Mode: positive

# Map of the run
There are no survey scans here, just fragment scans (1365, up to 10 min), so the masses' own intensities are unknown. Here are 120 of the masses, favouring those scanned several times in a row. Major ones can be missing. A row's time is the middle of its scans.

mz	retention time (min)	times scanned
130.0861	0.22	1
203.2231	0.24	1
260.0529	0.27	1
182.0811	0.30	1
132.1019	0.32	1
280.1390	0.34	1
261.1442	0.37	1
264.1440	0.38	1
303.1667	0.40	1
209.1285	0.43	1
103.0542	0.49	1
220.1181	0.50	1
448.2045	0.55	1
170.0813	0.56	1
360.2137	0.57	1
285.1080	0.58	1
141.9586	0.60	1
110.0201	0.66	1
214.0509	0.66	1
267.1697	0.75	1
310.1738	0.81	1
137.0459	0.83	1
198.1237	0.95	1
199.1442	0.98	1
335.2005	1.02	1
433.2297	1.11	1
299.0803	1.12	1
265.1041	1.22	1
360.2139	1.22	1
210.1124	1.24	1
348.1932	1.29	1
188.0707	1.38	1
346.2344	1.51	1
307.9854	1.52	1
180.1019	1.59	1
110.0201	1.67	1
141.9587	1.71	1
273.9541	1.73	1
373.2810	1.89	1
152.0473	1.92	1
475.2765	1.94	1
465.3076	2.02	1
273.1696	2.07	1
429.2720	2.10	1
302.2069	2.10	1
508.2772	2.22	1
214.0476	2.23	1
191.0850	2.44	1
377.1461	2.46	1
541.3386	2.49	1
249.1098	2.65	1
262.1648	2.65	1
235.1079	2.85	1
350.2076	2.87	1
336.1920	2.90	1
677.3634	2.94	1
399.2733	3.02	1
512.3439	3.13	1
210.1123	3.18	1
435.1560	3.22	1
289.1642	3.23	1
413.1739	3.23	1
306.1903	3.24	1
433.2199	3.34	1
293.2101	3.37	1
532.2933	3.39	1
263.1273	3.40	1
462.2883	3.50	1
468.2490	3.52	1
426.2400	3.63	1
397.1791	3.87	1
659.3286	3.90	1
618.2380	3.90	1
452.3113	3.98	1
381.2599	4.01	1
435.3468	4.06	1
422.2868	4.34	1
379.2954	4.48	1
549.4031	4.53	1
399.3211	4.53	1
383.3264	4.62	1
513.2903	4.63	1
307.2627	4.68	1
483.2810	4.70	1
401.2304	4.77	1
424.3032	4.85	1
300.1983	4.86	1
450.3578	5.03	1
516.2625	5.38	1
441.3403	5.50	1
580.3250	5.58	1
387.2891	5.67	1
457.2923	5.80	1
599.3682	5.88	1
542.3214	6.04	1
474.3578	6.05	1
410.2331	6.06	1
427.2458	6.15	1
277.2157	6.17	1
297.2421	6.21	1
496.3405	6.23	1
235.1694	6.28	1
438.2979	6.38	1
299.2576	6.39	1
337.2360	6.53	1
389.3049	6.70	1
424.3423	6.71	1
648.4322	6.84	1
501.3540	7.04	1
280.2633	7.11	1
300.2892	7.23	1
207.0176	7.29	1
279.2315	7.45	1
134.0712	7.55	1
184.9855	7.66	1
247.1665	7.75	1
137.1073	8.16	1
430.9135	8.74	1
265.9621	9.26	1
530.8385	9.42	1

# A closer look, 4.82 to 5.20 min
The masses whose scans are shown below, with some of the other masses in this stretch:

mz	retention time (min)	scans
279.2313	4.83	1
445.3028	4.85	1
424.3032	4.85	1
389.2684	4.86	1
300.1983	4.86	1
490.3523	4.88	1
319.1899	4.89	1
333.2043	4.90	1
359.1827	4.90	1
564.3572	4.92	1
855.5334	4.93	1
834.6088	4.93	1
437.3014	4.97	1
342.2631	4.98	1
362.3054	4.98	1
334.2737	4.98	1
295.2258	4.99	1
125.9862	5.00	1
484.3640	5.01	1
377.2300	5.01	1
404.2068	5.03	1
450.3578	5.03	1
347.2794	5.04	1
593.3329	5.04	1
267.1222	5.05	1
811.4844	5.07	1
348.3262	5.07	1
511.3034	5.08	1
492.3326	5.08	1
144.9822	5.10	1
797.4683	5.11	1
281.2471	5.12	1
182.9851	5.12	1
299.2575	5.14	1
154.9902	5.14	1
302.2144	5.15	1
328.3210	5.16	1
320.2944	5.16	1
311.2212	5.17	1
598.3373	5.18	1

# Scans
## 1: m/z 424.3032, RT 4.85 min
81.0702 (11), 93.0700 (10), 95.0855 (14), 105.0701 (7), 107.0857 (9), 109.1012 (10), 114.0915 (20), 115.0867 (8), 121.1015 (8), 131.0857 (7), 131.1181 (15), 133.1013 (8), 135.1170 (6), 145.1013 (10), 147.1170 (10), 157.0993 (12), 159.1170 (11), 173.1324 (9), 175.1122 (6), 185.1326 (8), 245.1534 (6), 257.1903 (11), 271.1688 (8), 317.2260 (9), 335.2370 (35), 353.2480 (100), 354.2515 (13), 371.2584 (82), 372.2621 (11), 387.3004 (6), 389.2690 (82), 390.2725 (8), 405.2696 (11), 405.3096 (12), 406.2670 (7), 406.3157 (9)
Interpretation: C24H42NO5+; most likely C24H38O5 as [M+NH4]+. No structure assigned. This scan alone may not settle the call. (p = 0.75).
Annotated peaks: 81.0702 = C6H9+; 93.0700 = C7H9+; 95.0855 = C7H11+; 105.0701 = C8H9+; 107.0857 = C8H11+; 109.1012 = C8H13+; 121.1015 = C9H13+; 131.0857 = C10H11+; 133.1013 = C10H13+; 135.1170 = C10H15+; 145.1013 = C11H13+; 147.1170 = C11H15+; 159.1170 = C12H15+; 173.1324 = C13H17+; 175.1122 = C12H15O+; 185.1326 = C14H17+; 335.2370 = C24H31O+; 353.2480 = C24H33O2+; 371.2584 = C24H35O3+ loss of 2 H2O + NH3; 389.2690 = C24H37O4+ loss of H2O + NH3

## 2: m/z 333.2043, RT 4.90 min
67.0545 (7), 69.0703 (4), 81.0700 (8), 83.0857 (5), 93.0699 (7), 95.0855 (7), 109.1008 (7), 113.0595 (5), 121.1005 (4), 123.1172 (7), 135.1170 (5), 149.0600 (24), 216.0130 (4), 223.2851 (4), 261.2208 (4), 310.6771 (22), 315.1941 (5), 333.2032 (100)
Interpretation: C18H30NaO4+; most likely C18H30O4 as [M+Na]+. No structure assigned. This scan alone may not settle the call. (p = 0.71).
Annotated peaks: 67.0545 = C5H7+; 69.0703 = C5H9+; 81.0700 = C6H9+; 83.0857 = C6H11+; 93.0699 = C7H9+; 95.0855 = C7H11+; 109.1008 = C8H13+; 113.0595 = C6H9O2+; 121.1005 = C9H13+; 123.1172 = C9H15+; 135.1170 = C10H15+; 149.0600 = C9H9O2+; 315.1941 = C18H28NaO3+ loss of H2O; 333.2032 = C18H30NaO4+ (precursor)

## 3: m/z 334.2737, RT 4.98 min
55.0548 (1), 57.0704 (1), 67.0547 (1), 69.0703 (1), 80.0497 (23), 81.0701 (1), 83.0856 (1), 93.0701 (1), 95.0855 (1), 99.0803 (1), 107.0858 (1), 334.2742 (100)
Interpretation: Likely 16-pyridin-1-ium-1-ylhexadecanoic acid, O=C(O)CCCCCCCCCCCCCCC[n+]1ccccc1 or a close isomer (C21H36NO2, [M]+). (p = 0.72).
Annotated peaks: 57.0704 = C4H9+; 69.0703 = C5H9+; 80.0497 = C5H6N+; 81.0701 = C6H9+; 83.0856 = C6H11+; 95.0855 = C7H11+; 334.2742 = C21H36NO2+ (precursor)

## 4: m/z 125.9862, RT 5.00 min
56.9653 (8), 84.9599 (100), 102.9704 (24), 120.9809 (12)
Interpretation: Likely calcium adduct ion: CaC3H4NO2+. (p = 0.65)

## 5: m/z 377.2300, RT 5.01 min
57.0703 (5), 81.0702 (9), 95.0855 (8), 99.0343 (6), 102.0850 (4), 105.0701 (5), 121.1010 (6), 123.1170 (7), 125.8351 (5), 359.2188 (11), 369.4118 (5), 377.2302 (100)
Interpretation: C20H34NaO5+; most likely C20H34O5 as [M+Na]+. No structure assigned. (p = 0.70).
Annotated peaks: 57.0703 = C4H9+; 81.0702 = C6H9+; 95.0855 = C7H11+; 105.0701 = C8H9+; 121.1010 = C9H13+; 123.1170 = C9H15+; 359.2188 = C20H32NaO4+ loss of H2O; 377.2302 = C20H34NaO5+ (precursor)

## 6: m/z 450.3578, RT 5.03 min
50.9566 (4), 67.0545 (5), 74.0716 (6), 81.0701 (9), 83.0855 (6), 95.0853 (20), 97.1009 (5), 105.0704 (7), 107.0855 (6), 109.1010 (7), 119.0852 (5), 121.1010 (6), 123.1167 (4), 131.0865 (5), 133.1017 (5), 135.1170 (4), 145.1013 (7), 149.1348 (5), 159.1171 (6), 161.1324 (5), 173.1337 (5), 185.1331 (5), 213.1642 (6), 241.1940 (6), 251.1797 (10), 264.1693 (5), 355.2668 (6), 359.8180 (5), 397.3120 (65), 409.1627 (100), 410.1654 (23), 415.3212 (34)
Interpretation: C27H48NO4+; most likely C27H44O4 as [M+NH4]+. No structure assigned. Much of the strong signal is not assigned to this ion.

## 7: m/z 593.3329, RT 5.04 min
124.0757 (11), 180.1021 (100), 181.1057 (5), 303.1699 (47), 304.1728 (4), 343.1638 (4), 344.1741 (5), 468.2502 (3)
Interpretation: Tentatively Urobilinogen, CCC1=C(C)C(Cc2[nH]c(Cc3[nH]c(CC4NC(=O)C(C)=C4CC)c(C)c3CCC(=O)O)c(CCC(=O)O)c2C)NC1=O (C33H44N4O6, [M+H]+). (p = 0.65).
Annotated peaks: 124.0757 = C7H10NO+; 180.1021 = C10H14NO2+; 303.1699 = C17H23N2O3+
Structure candidates for C33H44N4O6 [M+H]+, most likely first: Urobilinogen, CCC1=C(C)C(Cc2[nH]c(Cc3[nH]c(CC4NC(=O)C(C)=C4CC)c(C)c3CCC(=O)O)c(CCC(=O)O)c2C)NC1=O: 0.65; CCC1=C(C)C(Cc2[nH]c(Cc3[nH]c(CC4NC(=O)C(CC)=C4C)c(C)c3CCC(=O)O)c(CCC(=O)O)c2C)NC1=O: 0.06; other: 0.29

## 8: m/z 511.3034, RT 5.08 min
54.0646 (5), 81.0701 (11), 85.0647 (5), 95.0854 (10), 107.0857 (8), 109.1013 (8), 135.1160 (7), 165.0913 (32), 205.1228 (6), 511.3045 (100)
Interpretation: Tentative composition C29H44NaO6+. (p = 0.65).
Annotated peaks: 81.0701 = C6H9+; 85.0647 = C5H9O+; 95.0854 = C7H11+; 107.0857 = C8H11+; 109.1013 = C8H13+; 135.1160 = C10H15+; 165.0913 = C10H13O2+; 205.1228 = C13H17O2+; 511.3045 = C29H44NaO6+ (precursor)
Structure candidates for C29H44O6 [M+Na]+, most likely first: COc1cc(C)c(OC)c(CC=C(C)CC(=O)C=C(C)CCC=C(C)C(O)CC(O)C(C)(C)O)c1: 0.17; COc1ccc(CC=C(C)CC(=O)C=C(C)CCC=C(C)C(O)CC(O)C(C)(C)O)c(OC)c1C: 0.06; other: 0.77

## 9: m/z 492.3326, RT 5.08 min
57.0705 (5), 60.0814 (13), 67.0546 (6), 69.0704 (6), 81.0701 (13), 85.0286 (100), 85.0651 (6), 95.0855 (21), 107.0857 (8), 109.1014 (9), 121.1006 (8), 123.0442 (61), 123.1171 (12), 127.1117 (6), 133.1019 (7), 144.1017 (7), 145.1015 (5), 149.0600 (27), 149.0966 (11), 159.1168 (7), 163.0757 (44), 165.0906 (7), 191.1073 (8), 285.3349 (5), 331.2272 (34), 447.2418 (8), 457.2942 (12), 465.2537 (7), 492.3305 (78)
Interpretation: C28H46NO6+; most likely C28H45NO6 as [M+H]+. No structure assigned. (p = 0.87).
Annotated peaks: 57.0705 = C4H9+; 60.0814 = C3H10N+; 67.0546 = C5H7+; 69.0704 = C5H9+; 81.0701 = C6H9+; 85.0286 = C4H5O2+; 85.0651 = C5H9O+; 95.0855 = C7H11+; 107.0857 = C8H11+; 109.1014 = C8H13+; 121.1006 = C9H13+; 123.0442 = C7H7O2+; 123.1171 = C9H15+; 127.1117 = C8H15O+; 133.1019 = C10H13+; 144.1017 = C7H14NO2+; 145.1015 = C11H13+; 149.0600 = C9H9O2+; 149.0966 = C10H13O+; 159.1168 = C12H15+; 163.0757 = C10H11O2+; 165.0906 = C10H13O2+; 191.1073 = C12H15O2+; 331.2272 = C21H31O3+; 457.2942 = C28H41O5+ loss of H2O + NH3; 492.3305 = C28H46NO6+ (precursor)
Structure candidates for C28H45NO6 [M+H]+, most likely first: C[N+](C)(C)CC(CC(=O)[O-])OC(=O)CCCCCC=CCCCCCCCc1cc(O)cc(O)c1 (in silico): 0.18; other: 0.82

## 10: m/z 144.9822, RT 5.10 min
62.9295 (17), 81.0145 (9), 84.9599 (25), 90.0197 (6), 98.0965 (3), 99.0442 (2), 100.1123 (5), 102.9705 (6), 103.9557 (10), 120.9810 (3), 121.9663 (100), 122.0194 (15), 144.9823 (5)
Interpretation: Likely inorganic or metal-containing ion. (p = 0.80)

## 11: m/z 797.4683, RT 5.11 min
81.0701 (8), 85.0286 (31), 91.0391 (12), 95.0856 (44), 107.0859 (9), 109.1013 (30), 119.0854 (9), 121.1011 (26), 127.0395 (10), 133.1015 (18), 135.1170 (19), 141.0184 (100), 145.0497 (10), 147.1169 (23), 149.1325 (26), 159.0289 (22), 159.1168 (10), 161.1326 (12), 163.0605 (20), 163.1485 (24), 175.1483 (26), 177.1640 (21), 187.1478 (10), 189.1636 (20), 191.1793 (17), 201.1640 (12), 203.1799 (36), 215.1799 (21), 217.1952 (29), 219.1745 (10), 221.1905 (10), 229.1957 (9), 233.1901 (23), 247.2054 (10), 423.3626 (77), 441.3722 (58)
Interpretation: [M+H]+ of C42H68O14; a weak lead is Soyasaponin III, CC1(C)CC(O)C2(C)CCC3(C)C(=CCC4C5(C)CCC(OC6OC(C(=O)O)C(O)C(O)C6OC6OC(CO)C(O)C(O)C6O)C(C)(CO)C5CCC43C)C2C1 or something close to it. (p = 0.52).
Annotated peaks: 81.0701 = C6H9+; 85.0286 = C4H5O2+; 91.0391 = C3H7O3+; 95.0856 = C7H11+; 107.0859 = C8H11+; 109.1013 = C8H13+; 119.0854 = C9H11+; 121.1011 = C9H13+; 127.0395 = C6H7O3+; 133.1015 = C10H13+; 135.1170 = C10H15+; 141.0184 = C6H5O4+; 145.0497 = C6H9O4+; 147.1169 = C11H15+; 149.1325 = C11H17+; 159.0289 = C6H7O5+; 159.1168 = C12H15+; 161.1326 = C12H17+; 163.0605 = C6H11O5+; 163.1485 = C12H19+; 175.1483 = C13H19+; 177.1640 = C13H21+; 187.1478 = C14H19+; 189.1636 = C14H21+; 191.1793 = C14H23+; 201.1640 = C15H21+; 203.1799 = C15H23+; 215.1799 = C16H23+; 217.1952 = C16H25+; 219.1745 = C15H23O+; 221.1905 = C15H25O+; 229.1957 = C17H25+; 233.1901 = C16H25O+; 247.2054 = C17H27O+; 423.3626 = C30H47O+; 441.3722 = C30H49O2+
Structure candidates for C42H68O14 [M+H]+, most likely first: Soyasaponin III, CC1(C)CC(O)C2(C)CCC3(C)C(=CCC4C5(C)CCC(OC6OC(C(=O)O)C(O)C(O)C6OC6OC(CO)C(O)C(O)C6O)C(C)(CO)C5CCC43C)C2C1: 0.29; other: 0.71

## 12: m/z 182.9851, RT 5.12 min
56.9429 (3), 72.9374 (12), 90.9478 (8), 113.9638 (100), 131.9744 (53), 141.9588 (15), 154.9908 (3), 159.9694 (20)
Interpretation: Likely inorganic or metal-containing ion. (p = 0.80)

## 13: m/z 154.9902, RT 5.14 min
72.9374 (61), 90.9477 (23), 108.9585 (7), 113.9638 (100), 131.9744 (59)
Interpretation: Likely inorganic or metal-containing ion. (p = 0.80)

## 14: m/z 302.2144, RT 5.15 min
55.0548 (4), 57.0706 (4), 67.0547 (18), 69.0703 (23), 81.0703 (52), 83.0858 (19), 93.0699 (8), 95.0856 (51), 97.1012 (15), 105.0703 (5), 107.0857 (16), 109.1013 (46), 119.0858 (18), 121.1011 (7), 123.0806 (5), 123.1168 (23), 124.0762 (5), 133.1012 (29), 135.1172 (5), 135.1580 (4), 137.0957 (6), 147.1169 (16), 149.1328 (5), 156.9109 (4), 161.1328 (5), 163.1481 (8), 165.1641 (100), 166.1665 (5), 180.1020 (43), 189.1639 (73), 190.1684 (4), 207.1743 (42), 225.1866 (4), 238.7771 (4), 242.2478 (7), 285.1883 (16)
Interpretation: Tentative composition C16H32NO2S+. This scan alone may not settle the call. (p = 0.79).
Annotated peaks: 55.0548 = C4H7+; 67.0547 = C5H7+; 69.0703 = C5H9+; 81.0703 = C6H9+; 83.0858 = C6H11+; 93.0699 = C7H9+; 95.0856 = C7H11+; 97.1012 = C7H13+; 105.0703 = C8H9+; 107.0857 = C8H11+; 109.1013 = C8H13+; 119.0858 = C9H11+; 121.1011 = C9H13+; 123.0806 = C8H11O+; 123.1168 = C9H15+; 124.0762 = C7H10NO+; 133.1012 = C10H13+; 135.1172 = C10H15+; 137.0957 = C9H13O+; 147.1169 = C11H15+; 149.1328 = C11H17+; 161.1328 = C12H17+; 163.1481 = C12H19+; 165.1641 = C12H21+; 189.1639 = C14H21+; 207.1743 = C14H23O+; 242.2478 = C15H32NO+ loss of COS; 285.1883 = C16H29O2S+ loss of NH3

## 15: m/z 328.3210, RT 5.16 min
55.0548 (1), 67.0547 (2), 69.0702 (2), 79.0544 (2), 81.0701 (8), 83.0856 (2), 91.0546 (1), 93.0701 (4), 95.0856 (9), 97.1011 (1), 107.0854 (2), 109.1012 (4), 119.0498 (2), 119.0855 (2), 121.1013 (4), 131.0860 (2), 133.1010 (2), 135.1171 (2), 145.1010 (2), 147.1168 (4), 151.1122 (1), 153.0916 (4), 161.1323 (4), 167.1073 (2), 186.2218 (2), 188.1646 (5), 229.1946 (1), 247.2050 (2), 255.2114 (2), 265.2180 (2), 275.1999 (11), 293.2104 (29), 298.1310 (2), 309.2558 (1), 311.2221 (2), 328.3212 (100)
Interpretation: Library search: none. No confident formula. By mass alone: 121.1013 C9H13+, 119.0855 C9H11+, 109.1012 C8H13+, 107.0854 C8H11+, 95.0856 C7H11+, 93.0701 C7H9+, 83.0856 C6H11+, 81.0701 C6H9+, 79.0544 C6H7+, 69.0702 C5H9+, 67.0547 C5H7+.

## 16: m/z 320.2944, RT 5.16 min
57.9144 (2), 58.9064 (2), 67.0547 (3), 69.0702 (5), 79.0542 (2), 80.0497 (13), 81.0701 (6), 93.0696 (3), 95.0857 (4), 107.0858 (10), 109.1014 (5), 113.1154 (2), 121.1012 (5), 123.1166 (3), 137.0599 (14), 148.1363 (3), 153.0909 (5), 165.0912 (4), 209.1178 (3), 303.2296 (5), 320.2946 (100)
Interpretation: C21H38NO+; most likely C21H38NO as [M]+. No structure assigned. This scan alone may not settle the call. (p = 0.79).
Annotated peaks: 67.0547 = C5H7+; 69.0702 = C5H9+; 79.0542 = C6H7+; 80.0497 = C5H6N+; 81.0701 = C6H9+; 93.0696 = C7H9+; 95.0857 = C7H11+; 107.0858 = C8H11+; 109.1014 = C8H13+; 121.1012 = C9H13+; 123.1166 = C9H15+; 320.2946 = C21H38NO+ (precursor)
Structure candidates for C21H38NO [M]+, most likely first: 16-pyridin-1-ium-1-ylhexadecan-1-ol, OCCCCCCCCCCCCCCCC[n+]1ccccc1: 0.15; other: 0.85

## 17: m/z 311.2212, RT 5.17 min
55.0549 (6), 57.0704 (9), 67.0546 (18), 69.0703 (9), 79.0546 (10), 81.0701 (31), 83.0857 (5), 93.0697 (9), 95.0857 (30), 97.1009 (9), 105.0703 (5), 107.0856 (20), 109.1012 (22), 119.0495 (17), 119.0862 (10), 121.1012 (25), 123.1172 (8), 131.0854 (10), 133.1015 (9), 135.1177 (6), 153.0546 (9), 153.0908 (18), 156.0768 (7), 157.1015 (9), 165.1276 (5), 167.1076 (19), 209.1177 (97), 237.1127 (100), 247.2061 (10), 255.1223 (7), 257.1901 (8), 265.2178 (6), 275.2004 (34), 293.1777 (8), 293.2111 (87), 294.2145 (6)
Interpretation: Composition C18H31O4+; not identified further. (p = 1.00).
Annotated peaks: 55.0549 = C4H7+; 57.0704 = C4H9+; 67.0546 = C5H7+; 69.0703 = C5H9+; 79.0546 = C6H7+; 81.0701 = C6H9+; 83.0857 = C6H11+; 93.0697 = C7H9+; 95.0857 = C7H11+; 97.1009 = C7H13+; 105.0703 = C8H9+; 107.0856 = C8H11+; 109.1012 = C8H13+; 119.0495 = C8H7O+; 119.0862 = C9H11+; 121.1012 = C9H13+; 123.1172 = C9H15+; 131.0854 = C10H11+; 133.1015 = C10H13+; 135.1177 = C10H15+; 153.0546 = C8H9O3+; 153.0908 = C9H13O2+; 157.1015 = C12H13+; 165.1276 = C11H17O+; 167.1076 = C10H15O2+; 209.1177 = C12H17O3+; 247.2061 = C17H27O+ loss of CH2O2 + H2O; 257.1901 = C18H25O+ loss of 3 H2O; 265.2178 = C17H29O2+ loss of CH2O2; 275.2004 = C18H27O2+ loss of 2 H2O; 293.2111 = C18H29O3+ loss of H2O

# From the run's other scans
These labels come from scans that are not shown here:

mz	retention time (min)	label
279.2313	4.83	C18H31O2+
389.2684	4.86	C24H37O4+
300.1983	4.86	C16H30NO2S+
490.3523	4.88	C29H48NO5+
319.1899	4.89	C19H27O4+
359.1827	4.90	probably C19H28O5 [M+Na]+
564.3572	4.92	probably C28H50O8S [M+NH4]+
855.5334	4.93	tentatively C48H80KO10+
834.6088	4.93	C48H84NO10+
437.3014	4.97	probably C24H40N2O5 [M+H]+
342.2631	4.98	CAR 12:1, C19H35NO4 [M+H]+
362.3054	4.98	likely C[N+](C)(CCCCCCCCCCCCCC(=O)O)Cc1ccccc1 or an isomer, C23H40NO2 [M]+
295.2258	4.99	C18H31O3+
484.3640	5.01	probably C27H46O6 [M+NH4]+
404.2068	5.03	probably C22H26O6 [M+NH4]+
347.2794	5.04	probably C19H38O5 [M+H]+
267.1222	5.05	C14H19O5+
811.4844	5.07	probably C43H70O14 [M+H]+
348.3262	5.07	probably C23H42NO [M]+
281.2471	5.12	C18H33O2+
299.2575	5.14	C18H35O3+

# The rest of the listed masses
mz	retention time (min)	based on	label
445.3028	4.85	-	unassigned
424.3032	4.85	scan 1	probably C24H38O5 [M+NH4]+
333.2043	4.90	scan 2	probably C18H30O4 [M+Na]+
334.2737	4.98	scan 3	likely 16-pyridin-1-ium-1-ylhexadecanoic acid or an isomer, C21H36NO2 [M]+
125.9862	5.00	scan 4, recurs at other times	probably a calcium adduct ion (perhaps background, or a peak's tail)
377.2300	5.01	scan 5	probably C20H34O5 [M+Na]+
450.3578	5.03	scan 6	probably C27H44O4 [M+NH4]+ (the spectrum may be mixed)
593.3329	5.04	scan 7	tentatively Urobilinogen, C33H44N4O6 [M+H]+
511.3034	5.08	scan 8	tentatively C29H44NaO6+
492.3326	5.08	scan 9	probably C28H45NO6 [M+H]+
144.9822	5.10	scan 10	probably an inorganic or metal-containing ion
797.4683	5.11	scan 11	tentatively Soyasaponin III or an isomer, C42H68O14 [M+H]+
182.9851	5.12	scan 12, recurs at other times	probably an inorganic or metal-containing ion (perhaps background, or a peak's tail)
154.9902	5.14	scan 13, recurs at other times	probably an inorganic or metal-containing ion (perhaps background, or a peak's tail)
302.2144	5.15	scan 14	tentatively C16H32NO2S+
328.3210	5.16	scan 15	unassigned
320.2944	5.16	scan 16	probably C21H38NO [M]+
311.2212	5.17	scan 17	C18H31O4+
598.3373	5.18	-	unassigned